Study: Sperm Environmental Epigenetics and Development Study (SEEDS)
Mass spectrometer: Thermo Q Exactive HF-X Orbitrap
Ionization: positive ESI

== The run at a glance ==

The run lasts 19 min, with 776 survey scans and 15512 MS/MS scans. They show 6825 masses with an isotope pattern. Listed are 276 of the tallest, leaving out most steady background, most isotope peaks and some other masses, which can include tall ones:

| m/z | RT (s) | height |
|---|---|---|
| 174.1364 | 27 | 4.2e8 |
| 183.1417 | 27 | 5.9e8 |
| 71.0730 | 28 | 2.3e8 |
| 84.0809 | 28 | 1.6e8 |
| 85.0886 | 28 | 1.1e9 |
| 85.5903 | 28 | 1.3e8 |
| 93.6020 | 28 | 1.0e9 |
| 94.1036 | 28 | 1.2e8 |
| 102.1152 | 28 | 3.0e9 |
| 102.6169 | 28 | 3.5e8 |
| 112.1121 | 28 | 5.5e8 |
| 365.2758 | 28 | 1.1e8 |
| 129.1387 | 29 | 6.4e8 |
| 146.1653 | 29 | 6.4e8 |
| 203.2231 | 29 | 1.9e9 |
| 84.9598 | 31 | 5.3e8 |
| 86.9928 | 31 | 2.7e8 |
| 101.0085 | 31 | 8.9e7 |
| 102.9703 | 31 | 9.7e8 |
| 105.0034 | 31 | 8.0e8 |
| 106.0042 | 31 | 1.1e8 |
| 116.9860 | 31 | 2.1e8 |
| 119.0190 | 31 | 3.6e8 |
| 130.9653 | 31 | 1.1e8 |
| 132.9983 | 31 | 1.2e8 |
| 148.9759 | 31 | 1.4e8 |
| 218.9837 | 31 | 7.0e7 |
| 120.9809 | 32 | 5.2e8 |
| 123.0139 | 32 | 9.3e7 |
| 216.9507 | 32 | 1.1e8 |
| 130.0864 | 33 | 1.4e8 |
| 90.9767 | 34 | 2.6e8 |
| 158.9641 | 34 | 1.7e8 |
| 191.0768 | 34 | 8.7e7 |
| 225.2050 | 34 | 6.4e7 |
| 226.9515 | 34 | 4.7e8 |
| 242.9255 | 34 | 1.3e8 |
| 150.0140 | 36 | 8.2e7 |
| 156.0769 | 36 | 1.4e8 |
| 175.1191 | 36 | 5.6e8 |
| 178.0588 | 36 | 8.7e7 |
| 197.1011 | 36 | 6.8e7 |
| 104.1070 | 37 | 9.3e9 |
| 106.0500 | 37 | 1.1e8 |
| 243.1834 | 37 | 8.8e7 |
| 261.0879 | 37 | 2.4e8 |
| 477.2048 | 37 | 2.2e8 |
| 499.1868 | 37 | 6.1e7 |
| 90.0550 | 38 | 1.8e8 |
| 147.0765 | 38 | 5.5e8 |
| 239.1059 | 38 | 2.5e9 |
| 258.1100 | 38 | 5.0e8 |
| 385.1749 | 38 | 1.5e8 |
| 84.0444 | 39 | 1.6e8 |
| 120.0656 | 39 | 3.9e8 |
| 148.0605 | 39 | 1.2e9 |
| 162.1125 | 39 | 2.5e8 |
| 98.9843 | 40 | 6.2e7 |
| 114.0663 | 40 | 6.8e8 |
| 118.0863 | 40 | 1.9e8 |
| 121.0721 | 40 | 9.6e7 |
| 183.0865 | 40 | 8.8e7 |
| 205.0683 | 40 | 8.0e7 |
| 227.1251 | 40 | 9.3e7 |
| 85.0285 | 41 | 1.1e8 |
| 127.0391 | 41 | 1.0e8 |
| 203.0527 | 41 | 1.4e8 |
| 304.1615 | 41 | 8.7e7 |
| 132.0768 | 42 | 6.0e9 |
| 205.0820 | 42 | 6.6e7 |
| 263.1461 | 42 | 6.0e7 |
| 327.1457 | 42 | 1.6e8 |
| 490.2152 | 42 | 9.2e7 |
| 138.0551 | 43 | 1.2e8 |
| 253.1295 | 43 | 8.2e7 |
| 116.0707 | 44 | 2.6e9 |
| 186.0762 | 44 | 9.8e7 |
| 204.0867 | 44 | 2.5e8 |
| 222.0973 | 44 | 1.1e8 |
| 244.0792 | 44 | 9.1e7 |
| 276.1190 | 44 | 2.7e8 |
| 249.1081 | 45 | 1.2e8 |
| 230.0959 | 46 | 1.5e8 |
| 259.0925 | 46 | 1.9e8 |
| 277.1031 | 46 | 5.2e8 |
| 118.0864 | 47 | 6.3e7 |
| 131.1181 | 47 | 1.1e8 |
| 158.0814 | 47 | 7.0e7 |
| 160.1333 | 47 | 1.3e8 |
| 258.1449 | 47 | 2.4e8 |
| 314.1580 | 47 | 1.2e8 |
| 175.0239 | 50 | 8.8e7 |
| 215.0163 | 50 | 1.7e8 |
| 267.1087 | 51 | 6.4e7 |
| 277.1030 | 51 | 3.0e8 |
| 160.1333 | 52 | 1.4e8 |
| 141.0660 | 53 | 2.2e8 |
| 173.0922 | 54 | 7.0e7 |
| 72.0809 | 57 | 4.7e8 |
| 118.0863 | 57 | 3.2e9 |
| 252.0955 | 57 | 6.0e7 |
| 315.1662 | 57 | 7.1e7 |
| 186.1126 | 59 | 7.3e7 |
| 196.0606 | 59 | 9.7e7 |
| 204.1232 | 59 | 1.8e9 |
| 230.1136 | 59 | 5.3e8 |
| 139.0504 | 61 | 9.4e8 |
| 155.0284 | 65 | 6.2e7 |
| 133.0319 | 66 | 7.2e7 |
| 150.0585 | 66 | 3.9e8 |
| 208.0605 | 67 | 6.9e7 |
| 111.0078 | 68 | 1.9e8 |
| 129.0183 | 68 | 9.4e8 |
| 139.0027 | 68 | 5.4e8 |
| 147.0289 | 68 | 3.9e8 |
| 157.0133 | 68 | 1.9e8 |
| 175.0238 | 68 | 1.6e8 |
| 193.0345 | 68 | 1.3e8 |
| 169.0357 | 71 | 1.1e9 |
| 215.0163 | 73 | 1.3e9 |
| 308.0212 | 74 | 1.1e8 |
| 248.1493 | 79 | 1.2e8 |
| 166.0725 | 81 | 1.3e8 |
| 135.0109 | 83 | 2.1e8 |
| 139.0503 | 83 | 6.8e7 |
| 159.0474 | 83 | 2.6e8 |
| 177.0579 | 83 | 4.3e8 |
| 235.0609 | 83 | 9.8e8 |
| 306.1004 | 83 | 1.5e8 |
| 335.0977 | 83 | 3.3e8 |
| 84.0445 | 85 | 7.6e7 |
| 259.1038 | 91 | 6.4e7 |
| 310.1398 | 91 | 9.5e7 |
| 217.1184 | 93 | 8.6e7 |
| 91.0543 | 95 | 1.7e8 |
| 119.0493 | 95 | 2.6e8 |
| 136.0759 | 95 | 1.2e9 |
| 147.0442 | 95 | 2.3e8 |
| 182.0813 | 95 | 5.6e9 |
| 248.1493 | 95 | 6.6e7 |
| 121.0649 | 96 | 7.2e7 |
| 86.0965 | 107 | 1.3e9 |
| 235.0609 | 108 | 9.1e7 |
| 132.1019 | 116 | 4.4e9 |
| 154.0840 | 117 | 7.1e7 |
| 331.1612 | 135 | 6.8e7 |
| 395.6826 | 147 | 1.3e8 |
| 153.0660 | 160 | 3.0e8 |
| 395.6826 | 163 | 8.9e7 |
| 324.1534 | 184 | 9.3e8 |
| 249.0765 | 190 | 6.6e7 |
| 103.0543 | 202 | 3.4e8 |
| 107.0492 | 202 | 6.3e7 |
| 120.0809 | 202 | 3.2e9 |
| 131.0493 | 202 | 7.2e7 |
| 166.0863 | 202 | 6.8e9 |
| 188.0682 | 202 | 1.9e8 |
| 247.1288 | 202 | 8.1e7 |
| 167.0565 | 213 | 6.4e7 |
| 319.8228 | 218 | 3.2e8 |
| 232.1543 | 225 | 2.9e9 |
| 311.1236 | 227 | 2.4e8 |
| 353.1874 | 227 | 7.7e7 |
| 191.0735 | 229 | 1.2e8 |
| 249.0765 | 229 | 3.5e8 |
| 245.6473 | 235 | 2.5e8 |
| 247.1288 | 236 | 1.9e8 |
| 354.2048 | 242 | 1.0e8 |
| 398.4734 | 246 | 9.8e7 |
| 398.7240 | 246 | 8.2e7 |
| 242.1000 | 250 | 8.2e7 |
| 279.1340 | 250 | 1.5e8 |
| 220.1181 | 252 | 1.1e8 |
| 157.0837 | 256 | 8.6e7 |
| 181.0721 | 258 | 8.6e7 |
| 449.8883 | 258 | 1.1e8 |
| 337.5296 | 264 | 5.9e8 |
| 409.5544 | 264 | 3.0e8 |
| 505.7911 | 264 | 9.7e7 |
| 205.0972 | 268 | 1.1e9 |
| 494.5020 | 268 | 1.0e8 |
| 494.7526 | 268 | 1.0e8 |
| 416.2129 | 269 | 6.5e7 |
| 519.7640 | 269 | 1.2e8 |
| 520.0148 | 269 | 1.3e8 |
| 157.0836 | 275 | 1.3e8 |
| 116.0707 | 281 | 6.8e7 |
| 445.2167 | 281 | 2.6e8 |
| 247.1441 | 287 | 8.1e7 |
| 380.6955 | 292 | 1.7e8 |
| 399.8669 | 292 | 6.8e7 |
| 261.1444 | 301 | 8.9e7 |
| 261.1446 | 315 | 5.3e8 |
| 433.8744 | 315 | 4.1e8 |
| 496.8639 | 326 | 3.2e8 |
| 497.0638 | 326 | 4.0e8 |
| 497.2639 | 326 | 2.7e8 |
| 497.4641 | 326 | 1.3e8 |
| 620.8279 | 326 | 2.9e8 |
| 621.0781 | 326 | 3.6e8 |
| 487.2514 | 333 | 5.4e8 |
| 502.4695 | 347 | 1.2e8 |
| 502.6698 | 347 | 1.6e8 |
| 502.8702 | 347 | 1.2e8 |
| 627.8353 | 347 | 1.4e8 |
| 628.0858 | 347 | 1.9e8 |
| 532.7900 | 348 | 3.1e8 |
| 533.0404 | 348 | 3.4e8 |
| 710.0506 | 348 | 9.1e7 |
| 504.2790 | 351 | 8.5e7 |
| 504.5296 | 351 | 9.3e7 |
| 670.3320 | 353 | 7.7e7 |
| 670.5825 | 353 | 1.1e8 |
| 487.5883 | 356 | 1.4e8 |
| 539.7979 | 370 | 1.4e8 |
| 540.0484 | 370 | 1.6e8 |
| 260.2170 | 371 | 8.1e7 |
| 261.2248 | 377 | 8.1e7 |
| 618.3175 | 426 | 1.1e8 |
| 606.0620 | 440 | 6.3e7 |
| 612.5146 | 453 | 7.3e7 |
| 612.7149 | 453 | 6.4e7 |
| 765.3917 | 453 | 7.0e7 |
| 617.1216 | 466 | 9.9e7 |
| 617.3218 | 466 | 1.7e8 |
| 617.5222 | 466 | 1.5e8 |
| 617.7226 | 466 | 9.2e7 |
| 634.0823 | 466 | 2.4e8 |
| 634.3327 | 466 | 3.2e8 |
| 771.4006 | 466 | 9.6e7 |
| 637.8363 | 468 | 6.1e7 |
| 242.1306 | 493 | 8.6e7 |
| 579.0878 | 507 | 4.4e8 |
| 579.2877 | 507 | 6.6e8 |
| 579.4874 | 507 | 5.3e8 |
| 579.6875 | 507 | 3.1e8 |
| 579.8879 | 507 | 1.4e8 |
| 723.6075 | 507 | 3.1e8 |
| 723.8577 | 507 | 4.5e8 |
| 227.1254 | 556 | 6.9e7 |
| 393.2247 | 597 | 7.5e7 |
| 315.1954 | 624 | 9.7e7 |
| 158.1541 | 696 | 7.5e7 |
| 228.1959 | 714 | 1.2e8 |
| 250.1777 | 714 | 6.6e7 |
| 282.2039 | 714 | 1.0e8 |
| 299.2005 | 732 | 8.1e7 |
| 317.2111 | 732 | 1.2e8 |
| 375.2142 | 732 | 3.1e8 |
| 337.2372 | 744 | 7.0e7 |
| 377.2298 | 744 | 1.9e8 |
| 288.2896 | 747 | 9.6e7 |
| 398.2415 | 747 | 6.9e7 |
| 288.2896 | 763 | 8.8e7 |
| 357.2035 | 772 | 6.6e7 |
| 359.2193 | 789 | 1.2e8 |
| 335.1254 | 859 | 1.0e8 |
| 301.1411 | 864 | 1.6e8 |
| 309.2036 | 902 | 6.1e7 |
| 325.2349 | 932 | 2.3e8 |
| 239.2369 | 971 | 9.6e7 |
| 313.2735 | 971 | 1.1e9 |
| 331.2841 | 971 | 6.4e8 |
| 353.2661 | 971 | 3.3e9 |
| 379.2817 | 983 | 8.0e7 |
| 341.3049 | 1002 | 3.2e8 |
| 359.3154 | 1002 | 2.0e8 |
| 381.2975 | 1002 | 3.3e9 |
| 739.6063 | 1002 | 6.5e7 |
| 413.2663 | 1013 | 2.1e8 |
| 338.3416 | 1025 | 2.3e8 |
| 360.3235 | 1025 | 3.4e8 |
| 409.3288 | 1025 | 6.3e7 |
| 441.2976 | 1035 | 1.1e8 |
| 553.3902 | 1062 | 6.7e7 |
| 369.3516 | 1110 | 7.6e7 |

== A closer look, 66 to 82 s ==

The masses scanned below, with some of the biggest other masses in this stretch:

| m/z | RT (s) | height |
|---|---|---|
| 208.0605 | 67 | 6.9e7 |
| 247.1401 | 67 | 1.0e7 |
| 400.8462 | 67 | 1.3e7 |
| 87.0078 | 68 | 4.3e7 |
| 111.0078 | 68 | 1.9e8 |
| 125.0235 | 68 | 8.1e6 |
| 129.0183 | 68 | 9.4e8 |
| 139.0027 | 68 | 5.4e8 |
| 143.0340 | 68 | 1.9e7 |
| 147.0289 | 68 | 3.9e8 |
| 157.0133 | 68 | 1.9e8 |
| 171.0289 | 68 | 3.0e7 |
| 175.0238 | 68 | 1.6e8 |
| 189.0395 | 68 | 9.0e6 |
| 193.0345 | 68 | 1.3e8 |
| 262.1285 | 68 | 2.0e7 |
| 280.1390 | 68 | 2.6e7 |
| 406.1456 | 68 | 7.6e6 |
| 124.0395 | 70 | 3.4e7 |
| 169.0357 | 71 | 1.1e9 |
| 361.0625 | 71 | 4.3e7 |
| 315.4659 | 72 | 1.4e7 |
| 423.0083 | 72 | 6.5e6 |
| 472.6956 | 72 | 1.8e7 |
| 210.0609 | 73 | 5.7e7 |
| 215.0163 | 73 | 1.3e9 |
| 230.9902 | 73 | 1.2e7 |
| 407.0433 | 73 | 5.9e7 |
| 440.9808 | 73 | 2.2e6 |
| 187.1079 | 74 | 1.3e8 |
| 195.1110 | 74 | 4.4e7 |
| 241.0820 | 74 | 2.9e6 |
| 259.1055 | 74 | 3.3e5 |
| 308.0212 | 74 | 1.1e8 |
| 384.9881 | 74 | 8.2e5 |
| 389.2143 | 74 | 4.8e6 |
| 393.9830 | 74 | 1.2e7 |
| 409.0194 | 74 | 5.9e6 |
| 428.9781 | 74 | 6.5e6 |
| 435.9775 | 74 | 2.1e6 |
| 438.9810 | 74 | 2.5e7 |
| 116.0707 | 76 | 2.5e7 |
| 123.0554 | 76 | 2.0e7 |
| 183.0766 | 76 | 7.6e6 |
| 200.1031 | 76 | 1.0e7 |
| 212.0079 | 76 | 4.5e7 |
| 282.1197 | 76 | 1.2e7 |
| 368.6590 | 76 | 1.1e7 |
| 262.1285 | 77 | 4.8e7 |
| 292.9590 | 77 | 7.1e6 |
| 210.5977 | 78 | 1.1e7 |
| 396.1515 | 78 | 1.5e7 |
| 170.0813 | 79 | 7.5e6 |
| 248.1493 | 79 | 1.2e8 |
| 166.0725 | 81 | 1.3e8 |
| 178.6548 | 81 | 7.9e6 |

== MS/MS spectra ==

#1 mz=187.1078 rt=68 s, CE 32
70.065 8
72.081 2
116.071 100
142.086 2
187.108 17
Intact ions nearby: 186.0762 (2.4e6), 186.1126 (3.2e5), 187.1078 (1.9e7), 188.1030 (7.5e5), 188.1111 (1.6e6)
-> [M+H]+ of C8H14N2O3; probably Alanyl-proline, CC(N)C(=O)N1CCCC1C(=O)O or a near isomer.
Annotated peaks:
  70.065 C4H8N+
  116.071 C5H10NO2+
  187.108 C8H15N2O3+ precursor

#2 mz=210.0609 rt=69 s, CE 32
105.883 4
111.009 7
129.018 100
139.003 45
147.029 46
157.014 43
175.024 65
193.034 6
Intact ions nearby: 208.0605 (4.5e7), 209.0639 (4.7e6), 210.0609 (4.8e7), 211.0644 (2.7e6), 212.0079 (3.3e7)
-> Citric acid, C6H8O7, [M+NH4]+, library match (level 2). SMILES O=C(O)CC(O)(CC(=O)O)C(=O)O.
Annotated peaks:
  111.009 C5H3O3+
  129.018 C5H5O4+
  147.029 C5H7O5+
  157.014 C6H5O5+
  175.024 C6H7O6+
  193.034 C6H9O7+

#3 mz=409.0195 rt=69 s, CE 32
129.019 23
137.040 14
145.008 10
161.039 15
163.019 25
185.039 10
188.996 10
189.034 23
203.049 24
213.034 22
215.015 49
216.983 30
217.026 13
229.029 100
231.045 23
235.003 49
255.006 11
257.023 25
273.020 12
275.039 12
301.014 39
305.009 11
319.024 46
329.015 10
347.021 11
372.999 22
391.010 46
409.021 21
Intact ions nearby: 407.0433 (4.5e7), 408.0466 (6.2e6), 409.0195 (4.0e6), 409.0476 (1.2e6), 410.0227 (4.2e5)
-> Reads as metal adduct ion.

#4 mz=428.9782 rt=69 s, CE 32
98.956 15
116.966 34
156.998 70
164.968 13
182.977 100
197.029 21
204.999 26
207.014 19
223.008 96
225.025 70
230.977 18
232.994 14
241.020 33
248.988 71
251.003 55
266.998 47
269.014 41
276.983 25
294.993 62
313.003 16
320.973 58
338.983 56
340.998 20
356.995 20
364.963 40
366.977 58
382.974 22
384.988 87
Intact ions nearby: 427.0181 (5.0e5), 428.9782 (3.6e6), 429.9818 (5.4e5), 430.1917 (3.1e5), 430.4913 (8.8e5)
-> Precursor loses CO2 to 384.988, CH2O2 to 382.974, CH2O2 + H2O to 364.963. No formula scored well. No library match.

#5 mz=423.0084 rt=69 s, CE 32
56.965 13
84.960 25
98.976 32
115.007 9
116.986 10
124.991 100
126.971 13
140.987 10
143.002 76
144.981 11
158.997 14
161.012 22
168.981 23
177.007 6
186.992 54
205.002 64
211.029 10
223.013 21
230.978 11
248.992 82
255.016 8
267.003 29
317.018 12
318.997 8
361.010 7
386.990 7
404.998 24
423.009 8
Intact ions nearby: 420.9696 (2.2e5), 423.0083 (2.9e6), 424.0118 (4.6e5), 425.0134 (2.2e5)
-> Likely calcium adduct ion: CaC13H14NO11Na+.

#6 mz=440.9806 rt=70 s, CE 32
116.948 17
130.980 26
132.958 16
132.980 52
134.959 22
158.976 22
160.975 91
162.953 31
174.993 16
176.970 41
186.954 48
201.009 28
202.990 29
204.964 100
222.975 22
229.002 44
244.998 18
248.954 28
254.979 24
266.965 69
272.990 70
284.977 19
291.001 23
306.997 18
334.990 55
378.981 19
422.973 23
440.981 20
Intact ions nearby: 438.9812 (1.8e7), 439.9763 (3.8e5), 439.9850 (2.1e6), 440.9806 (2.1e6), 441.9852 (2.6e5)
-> Reads as inorganic or metal-containing ion.

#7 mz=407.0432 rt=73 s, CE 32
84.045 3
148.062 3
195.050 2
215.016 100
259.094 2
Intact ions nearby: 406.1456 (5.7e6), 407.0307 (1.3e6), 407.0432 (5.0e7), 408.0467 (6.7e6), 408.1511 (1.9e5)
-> Comes out with scan 2, and together they fit one molecule, C6H8O7, as [M+NH4]+ there and [2M+Na]+ here. That would make the ion C12H16NaO14+.
Annotated peaks:
  215.016 C6H8NaO7+

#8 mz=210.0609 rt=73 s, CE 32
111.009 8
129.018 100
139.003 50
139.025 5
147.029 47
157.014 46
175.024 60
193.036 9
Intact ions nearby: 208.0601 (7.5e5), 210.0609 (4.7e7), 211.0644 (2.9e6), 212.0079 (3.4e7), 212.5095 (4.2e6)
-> Citric acid, C6H8O7, [M+NH4]+, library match (level 2). SMILES O=C(O)CC(O)(CC(=O)O)C(=O)O Stereochemistry is not determined.
Annotated peaks:
  129.018 C5H5O4+
  147.029 C5H7O5+
  157.014 C6H5O5+
  175.024 C6H7O6+

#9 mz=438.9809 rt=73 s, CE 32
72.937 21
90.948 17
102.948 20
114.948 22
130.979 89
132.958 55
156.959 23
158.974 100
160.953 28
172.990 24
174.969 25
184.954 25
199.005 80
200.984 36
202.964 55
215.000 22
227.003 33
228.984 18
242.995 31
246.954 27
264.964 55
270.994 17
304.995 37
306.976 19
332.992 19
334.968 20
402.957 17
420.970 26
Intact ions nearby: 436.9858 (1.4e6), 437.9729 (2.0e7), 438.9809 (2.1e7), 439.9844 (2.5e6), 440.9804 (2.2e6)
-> Reads as inorganic or metal-containing ion.

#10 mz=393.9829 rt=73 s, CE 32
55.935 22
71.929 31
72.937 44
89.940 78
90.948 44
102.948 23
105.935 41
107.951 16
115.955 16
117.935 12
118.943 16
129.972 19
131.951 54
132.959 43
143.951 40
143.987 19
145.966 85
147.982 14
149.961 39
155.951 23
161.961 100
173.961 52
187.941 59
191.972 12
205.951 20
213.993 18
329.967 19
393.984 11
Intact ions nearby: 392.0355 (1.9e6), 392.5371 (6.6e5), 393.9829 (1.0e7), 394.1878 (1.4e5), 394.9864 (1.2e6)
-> Reads as inorganic or metal-containing ion.

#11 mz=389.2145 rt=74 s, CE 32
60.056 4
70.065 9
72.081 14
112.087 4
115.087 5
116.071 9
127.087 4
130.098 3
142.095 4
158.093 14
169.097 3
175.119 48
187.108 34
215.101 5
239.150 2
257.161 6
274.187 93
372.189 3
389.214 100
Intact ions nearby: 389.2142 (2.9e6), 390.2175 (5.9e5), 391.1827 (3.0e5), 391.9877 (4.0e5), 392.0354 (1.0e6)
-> C15H29N6O6+; most likely C15H28N6O6 as [M+H]+. No structure assigned.
Structure candidates for C15H28N6O6 [M+H]+, most likely first:
  aspartylvalylarginine, CC(C)C(NC(=O)C(N)CC(=O)O)C(=O)NC(CCCN=C(N)N)C(=O)O: 43%
  not listed: 57%
Annotated peaks:
  70.065 C4H8N+
  72.081 C4H10N+
  112.087 C5H10N3+
  115.087 C5H11N2O+
  116.071 C5H10NO2+
  127.087 C6H11N2O+
  158.093 C6H12N3O2+
  175.119 C6H15N4O2+
  187.108 C8H15N2O3+
  257.161 C11H21N4O3+
  274.187 C11H24N5O3+
  389.214 C15H29N6O6+ precursor

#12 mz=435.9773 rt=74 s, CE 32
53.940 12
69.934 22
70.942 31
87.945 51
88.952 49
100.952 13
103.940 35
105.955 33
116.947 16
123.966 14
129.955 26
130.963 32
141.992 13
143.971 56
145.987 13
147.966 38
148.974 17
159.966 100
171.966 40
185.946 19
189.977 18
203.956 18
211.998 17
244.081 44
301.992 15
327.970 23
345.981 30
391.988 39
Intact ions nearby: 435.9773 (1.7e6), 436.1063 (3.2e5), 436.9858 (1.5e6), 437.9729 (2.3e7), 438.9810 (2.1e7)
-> Reads as inorganic or metal-containing ion.

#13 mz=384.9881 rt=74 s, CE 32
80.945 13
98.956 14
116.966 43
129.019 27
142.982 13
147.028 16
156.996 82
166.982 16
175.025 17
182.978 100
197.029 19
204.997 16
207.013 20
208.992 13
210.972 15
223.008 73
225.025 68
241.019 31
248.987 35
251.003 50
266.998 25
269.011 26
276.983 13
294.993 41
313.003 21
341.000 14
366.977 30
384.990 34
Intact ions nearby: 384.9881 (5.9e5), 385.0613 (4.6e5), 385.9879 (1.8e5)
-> Precursor loses H2O to 366.977, CO2 to 341.000. Small ions: 129.019 C5H5O4+. No formula scored well. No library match.

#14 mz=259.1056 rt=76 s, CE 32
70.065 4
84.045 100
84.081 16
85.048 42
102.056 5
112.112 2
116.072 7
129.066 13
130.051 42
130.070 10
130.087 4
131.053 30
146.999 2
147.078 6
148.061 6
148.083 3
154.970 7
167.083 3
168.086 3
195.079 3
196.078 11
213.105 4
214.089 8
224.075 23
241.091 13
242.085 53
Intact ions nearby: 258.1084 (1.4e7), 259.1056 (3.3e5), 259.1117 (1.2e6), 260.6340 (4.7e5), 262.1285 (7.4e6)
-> Small ions: 129.066 C5H9N2O2+, 84.081 C5H10N+, 84.045 C4H6NO+. Possible markers: 84.081 (lysine or pipecolate immonium), 84.045 (glutamate or glutamine fragment). No formula scored well. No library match. The spectrum may be mixed.

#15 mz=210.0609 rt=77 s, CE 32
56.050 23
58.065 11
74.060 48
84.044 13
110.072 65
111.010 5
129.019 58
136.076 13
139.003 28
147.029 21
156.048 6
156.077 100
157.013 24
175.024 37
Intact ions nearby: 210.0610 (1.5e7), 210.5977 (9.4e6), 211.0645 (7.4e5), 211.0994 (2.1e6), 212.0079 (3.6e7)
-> Ion formula C6H12NO7+; adduct and structure open.
Annotated peaks:
  129.019 C5H5O4+
  147.029 C5H7O5+
  157.013 C6H5O5+
  175.024 C6H7O6+

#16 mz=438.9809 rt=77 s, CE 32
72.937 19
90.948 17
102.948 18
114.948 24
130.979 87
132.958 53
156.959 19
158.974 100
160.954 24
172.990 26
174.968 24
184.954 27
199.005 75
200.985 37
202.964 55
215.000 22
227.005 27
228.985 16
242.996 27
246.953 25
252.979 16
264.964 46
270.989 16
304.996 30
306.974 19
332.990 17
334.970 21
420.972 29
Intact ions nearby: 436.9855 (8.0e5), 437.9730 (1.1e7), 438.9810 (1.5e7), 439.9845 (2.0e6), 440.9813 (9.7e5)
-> Reads as inorganic or metal-containing ion.

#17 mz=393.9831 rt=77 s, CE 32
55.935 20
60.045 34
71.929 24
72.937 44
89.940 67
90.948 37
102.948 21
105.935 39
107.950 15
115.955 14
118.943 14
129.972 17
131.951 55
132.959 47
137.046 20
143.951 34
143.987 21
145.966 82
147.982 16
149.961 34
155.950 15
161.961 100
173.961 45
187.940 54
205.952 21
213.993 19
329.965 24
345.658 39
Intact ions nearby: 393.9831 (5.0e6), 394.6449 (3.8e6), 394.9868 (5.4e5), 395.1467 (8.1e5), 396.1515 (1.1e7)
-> Reads as inorganic or metal-containing ion.

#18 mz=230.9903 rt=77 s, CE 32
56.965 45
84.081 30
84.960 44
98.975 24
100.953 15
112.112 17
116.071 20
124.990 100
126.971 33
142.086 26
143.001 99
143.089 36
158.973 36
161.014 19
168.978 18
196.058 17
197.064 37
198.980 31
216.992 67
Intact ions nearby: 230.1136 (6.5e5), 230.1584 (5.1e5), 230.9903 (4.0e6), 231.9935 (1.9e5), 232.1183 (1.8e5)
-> Appears at about the same time as scan 2, and together they fit one molecule, C6H8O7, as [M+NH4]+ there and [M+K]+ here. Going by this scan only: No formula scored well. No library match.

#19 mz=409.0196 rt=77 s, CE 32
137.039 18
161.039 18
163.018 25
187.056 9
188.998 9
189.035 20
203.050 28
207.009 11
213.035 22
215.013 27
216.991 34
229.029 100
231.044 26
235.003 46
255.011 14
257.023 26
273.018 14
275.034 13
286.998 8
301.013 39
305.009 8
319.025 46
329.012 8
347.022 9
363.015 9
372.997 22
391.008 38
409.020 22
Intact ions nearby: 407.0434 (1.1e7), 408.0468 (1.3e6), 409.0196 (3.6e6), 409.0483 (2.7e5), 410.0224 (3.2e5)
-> Reads as metal adduct ion.

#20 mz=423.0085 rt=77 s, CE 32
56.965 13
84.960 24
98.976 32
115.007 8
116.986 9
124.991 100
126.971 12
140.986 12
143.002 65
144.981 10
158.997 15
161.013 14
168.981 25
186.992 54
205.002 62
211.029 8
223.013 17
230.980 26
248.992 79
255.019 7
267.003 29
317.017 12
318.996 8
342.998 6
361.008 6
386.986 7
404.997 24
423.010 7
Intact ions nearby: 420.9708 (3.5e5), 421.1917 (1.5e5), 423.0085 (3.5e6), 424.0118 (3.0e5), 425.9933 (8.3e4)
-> Likely calcium adduct ion: CaC13H14NO11Na+.

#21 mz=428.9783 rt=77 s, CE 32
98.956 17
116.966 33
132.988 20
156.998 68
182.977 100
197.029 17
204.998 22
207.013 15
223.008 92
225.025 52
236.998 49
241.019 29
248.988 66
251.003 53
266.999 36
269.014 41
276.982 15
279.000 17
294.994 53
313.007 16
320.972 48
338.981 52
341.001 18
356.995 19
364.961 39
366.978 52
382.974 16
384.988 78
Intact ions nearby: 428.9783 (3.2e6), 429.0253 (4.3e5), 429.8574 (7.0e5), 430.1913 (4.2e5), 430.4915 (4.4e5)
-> Precursor loses CO2 to 384.988, CH2O2 to 382.974. No formula scored well. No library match.

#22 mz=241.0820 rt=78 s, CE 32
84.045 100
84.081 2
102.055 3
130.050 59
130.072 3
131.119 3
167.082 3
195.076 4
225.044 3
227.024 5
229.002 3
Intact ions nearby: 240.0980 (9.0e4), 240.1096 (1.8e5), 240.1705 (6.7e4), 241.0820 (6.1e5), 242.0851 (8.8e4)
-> Ion formula C10H13N2O5+; adduct and structure open. Likely class: Carboxylic acids and derivatives.
Annotated peaks:
  84.045 C4H6NO+
  130.050 C5H8NO3+

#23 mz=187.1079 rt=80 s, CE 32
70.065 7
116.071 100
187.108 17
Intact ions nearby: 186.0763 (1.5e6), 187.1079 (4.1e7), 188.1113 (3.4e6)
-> [M+H]+ of C8H14N2O3; probably Alanyl-proline, CC(N)C(=O)N1CCCC1C(=O)O or a near isomer.
Annotated peaks:
  70.065 C4H8N+
  116.071 C5H10NO2+
  187.108 C8H15N2O3+ precursor

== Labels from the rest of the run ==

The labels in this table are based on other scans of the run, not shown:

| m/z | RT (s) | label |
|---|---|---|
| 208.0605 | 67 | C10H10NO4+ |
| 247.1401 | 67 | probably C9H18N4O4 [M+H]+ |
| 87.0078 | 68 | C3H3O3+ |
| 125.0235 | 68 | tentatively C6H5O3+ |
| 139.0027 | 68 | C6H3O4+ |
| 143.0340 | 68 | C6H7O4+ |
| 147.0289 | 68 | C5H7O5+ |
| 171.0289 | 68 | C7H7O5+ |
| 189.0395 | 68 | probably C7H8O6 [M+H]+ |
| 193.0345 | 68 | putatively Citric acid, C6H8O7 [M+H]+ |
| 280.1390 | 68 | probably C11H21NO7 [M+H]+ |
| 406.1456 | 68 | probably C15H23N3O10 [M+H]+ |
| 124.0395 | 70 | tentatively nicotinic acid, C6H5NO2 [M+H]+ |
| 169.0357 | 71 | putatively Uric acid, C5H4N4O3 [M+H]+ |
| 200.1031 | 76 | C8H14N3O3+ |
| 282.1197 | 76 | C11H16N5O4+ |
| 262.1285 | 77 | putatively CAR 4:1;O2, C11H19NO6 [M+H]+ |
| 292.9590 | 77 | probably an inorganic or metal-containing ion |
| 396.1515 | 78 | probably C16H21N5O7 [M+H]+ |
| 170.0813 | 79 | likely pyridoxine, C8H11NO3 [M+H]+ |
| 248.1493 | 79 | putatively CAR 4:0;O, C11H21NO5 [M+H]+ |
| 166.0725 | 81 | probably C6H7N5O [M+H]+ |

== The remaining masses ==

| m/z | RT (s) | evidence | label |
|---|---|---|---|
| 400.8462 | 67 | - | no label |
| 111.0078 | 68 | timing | probably [M+H-2H2O]+ of the molecule that gives 147.0289 (C5H6O5) |
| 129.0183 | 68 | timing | probably [M+H-H2O]+ of the molecule that gives 147.0289 (C5H6O5) |
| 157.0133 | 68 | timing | probably [M+H-2H2O]+ of the molecule that gives 193.0345 (putatively Citric acid) |
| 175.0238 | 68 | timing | probably [M+H-H2O]+ of the molecule that gives 193.0345 (putatively Citric acid) |
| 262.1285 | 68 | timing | probably [M+H-H2O]+ of the molecule that gives 280.1390 (C11H21NO7) |
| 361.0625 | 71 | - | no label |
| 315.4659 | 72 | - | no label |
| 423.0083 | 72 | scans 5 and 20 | probably a calcium adduct ion |
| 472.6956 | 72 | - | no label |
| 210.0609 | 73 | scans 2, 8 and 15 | putatively Citric acid, C6H8O7 [M+NH4]+ |
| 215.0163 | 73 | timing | probably [M+Na]+ of the molecule that gives 210.0609 (putatively Citric acid) |
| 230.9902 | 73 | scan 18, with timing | probably [M+K]+ of the molecule that gives 210.0609 (putatively Citric acid) |
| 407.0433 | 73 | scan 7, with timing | probably [2M+Na]+ of the molecule that gives 210.0609 (putatively Citric acid) |
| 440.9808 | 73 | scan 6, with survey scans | probably an isotope peak of 438.9810 |
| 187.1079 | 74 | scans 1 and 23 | likely Alanyl-proline or an isomer, C8H14N2O3 [M+H]+ |
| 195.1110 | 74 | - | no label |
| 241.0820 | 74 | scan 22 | C10H13N2O5+ |
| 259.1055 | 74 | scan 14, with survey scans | probably an isotope peak of 258.1084 |
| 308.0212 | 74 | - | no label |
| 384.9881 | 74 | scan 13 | no label |
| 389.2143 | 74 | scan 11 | probably C15H28N6O6 [M+H]+ |
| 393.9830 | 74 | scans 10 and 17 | probably an inorganic or metal-containing ion |
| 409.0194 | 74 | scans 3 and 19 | probably a metal adduct ion |
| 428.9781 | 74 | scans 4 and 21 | no label |
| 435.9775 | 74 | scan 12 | probably an inorganic or metal-containing ion |
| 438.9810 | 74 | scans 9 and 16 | probably an inorganic or metal-containing ion |
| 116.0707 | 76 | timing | probably an in-source fragment of the molecule that gives 187.1079 (likely Alanyl-proline or an isomer) |
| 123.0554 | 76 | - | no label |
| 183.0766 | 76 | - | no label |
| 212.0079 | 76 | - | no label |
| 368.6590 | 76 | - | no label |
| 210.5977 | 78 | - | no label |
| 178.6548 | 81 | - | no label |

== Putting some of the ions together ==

- At 68 s, 3 masses probably come from one molecule, putatively Citric acid (C6H8O7): 193.0345 [M+H]+, 175.0238 [M+H-H2O]+ and 157.0133 [M+H-2H2O]+.
- At 68 s, 2 masses probably come from one molecule, C11H21NO7: 280.1390 [M+H]+ and 262.1285 [M+H-H2O]+.
- At 68 s, 3 masses probably come from one molecule, C5H6O5: 147.0289 [M+H]+, 129.0183 [M+H-H2O]+ and 111.0078 [M+H-2H2O]+.
- At 73 s, 4 masses probably come from one molecule, putatively Citric acid (C6H8O7): 210.0609 [M+NH4]+, 215.0163 [M+Na]+, 230.9902 [M+K]+ and 407.0433 [2M+Na]+.
- At 74 s, 2 masses probably come from one molecule, likely Alanyl-proline or an isomer (C8H14N2O3): 187.1079 [M+H]+ and 116.0707 fragment.